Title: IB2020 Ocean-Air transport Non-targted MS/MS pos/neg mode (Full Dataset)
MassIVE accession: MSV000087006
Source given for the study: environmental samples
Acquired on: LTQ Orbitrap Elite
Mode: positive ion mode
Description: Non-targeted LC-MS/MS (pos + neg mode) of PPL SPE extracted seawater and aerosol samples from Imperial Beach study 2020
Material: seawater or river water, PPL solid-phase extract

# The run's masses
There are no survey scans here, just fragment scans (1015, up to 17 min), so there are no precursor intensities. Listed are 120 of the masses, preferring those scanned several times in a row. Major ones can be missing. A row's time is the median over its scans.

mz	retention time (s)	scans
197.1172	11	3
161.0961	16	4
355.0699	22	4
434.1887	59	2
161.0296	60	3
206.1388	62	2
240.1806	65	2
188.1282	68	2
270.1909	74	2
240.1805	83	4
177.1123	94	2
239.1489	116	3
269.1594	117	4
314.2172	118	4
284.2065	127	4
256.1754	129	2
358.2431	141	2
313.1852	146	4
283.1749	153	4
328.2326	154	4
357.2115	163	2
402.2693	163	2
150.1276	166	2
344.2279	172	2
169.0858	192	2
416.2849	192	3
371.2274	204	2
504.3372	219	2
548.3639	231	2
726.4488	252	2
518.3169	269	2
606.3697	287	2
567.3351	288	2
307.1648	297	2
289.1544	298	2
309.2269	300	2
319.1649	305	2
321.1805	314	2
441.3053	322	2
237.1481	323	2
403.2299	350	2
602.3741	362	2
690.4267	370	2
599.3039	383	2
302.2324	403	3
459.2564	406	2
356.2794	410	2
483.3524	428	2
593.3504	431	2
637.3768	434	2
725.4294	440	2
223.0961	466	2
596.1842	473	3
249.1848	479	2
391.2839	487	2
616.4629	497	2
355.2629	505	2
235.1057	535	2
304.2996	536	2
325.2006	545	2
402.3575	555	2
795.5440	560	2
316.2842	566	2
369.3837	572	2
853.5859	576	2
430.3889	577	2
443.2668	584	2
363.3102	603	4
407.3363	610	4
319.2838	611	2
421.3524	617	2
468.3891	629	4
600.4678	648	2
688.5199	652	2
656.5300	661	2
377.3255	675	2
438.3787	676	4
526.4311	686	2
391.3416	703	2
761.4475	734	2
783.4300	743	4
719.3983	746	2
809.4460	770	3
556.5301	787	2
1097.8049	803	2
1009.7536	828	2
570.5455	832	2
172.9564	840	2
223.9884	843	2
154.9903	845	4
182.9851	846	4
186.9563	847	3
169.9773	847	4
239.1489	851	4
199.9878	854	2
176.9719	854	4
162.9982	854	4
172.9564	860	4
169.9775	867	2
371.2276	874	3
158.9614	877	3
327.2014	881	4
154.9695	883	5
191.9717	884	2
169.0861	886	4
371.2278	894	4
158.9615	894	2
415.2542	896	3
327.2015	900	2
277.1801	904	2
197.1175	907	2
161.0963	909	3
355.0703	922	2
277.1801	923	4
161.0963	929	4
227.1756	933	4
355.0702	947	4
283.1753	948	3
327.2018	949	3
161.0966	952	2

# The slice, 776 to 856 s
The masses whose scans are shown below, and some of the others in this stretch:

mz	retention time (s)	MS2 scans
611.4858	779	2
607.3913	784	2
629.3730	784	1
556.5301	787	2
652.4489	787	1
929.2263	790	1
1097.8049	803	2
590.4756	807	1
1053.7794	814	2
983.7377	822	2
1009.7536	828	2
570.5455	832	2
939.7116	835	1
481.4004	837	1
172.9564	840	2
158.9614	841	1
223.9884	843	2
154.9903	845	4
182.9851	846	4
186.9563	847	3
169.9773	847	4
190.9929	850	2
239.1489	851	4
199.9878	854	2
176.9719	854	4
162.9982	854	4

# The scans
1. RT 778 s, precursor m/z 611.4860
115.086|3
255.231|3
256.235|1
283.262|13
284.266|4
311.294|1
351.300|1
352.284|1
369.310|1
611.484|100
Tentative composition C36H67O7+. This ion alone may not settle the call.
Assigned peaks: 255.231: C16H31O2+ | 283.262: C18H35O2+ | 311.294: C20H39O2+ | 611.484: C36H67O7+ (precursor)

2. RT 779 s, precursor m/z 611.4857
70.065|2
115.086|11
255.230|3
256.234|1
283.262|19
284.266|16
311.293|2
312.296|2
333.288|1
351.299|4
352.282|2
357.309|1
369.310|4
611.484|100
Small ions: 115.086 C5H11N2O+, 70.065 C4H8N+. Formula: undetermined. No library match.

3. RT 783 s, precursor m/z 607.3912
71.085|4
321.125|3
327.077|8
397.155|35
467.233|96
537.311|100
Likely formula C38H55O4P ([M+H]+, ion C38H56O4P+). Likely class: Organic phosphoric acids and derivatives.
Assigned peaks: 71.085: C5H11+ | 327.077: C18H16O4P+ | 397.155: C23H26O4P+ | 467.233: C28H36O4P+ loss of C10H20 | 537.311: C33H46O4P+ loss of C5H10
Ranked candidates for C38H55O4P [M+H]+: CCC(C)(C)c1ccc(OP(=O)(Oc2ccccc2)Oc2ccc(C(C)(C)CC)cc2C(C)(C)CC)c(C(C)(C)CC)c1 (in silico), p=10% | CCC(C)(C)c1ccc(OP(=O)(Oc2ccc(C(C)(C)CC)cc2)Oc2ccc(C(C)(C)CC)cc2C(C)(C)CC)cc1 (in silico), p=6% | not listed, p=84%

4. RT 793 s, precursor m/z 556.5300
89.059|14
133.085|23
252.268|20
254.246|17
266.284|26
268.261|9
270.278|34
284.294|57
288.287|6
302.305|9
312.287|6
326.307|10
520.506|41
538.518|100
Likely formula C34H69NO4 ([M+H]+, ion C34H70NO4+). Likely class: Sphingolipids.
Assigned peaks: 252.268: C17H34N+ | 254.246: C16H32NO+ | 266.284: C18H36N+ | 270.278: C17H36NO+ | 284.294: C18H38NO+ | 302.305: C18H40NO2+ | 520.506: C34H66NO2+ loss of 2 H2O | 538.518: C34H68NO3+ loss of H2O

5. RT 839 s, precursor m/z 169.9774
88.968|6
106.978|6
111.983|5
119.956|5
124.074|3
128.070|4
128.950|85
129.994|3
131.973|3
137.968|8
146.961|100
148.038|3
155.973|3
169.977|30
Reads as inorganic or metal-containing ion.

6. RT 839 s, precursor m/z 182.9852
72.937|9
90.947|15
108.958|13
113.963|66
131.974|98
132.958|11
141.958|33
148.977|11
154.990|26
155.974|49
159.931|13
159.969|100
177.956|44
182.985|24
Reads as inorganic or metal-containing ion.

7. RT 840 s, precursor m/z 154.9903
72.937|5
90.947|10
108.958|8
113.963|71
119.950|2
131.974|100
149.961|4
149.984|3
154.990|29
Reads as inorganic or metal-containing ion.

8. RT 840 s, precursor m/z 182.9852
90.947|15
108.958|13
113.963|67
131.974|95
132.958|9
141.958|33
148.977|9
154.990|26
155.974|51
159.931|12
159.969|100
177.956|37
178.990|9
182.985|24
Reads as inorganic or metal-containing ion.

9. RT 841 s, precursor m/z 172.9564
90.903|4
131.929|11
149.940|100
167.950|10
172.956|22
Reads as inorganic or metal-containing ion.

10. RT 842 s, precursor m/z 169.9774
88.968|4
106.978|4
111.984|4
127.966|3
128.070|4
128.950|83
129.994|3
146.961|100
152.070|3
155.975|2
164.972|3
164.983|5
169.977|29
Reads as inorganic or metal-containing ion.

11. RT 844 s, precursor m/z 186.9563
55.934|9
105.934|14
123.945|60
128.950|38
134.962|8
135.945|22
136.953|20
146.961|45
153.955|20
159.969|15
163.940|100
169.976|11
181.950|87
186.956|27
Reads as inorganic or metal-containing ion.

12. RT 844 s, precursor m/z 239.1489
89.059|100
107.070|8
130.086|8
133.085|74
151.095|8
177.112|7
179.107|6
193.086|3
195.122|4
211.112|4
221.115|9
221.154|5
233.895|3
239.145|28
Tentatively pentaethylene glycol, OCCOCCOCCOCCOCCO or a related isomer (C10H22O6, [M+H]+). A better scan would help confirm this.
Assigned peaks: 89.059: C4H9O2+ loss of C6H14O4 | 107.070: C4H11O3+ loss of C6H12O3 | 151.095: C6H15O4+ loss of C4H8O2 | 177.112: C8H17O4+ loss of C2H6O2 | 239.145: C10H23O6+ (precursor)
Ranked candidates for C10H22O6 [M+H]+: pentaethylene glycol, OCCOCCOCCOCCOCCO, p=40% | not listed, p=60%

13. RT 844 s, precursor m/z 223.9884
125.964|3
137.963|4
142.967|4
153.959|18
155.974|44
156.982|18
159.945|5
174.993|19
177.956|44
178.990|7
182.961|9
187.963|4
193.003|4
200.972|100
Reads as inorganic or metal-containing ion.

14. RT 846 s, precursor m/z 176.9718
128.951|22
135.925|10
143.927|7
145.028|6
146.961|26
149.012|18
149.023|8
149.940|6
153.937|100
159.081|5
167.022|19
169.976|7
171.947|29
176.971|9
Reads as inorganic or metal-containing ion.

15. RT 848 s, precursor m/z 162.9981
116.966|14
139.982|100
Reads as inorganic or metal-containing ion.

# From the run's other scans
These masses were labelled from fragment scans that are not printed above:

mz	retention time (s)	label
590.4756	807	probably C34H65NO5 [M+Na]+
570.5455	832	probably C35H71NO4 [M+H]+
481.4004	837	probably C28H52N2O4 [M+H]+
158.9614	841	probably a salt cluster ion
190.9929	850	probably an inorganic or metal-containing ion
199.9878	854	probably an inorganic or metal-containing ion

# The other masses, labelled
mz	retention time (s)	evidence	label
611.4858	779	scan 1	tentatively C36H67O7+
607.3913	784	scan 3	probably C38H55O4P [M+H]+
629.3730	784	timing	probably [M+Na]+ of the molecule that gives 607.3913 (C38H55O4P)
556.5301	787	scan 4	probably C34H69NO4 [M+H]+
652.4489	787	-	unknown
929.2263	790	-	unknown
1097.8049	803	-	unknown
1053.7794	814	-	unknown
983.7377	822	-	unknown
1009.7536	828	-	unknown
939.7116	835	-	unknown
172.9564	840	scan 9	probably an inorganic or metal-containing ion
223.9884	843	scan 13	probably an inorganic or metal-containing ion
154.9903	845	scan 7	probably an inorganic or metal-containing ion
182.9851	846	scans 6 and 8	probably an inorganic or metal-containing ion
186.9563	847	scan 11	probably an inorganic or metal-containing ion
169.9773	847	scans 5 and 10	probably an inorganic or metal-containing ion
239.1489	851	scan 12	tentatively pentaethylene glycol or an isomer, C10H22O6 [M+H]+, usually a lab contaminant
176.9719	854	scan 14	probably an inorganic or metal-containing ion
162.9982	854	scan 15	probably an inorganic or metal-containing ion

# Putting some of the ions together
- At 784 s, 2 masses probably come from one molecule, C38H55O4P: 607.3913 [M+H]+ and 629.3730 [M+Na]+.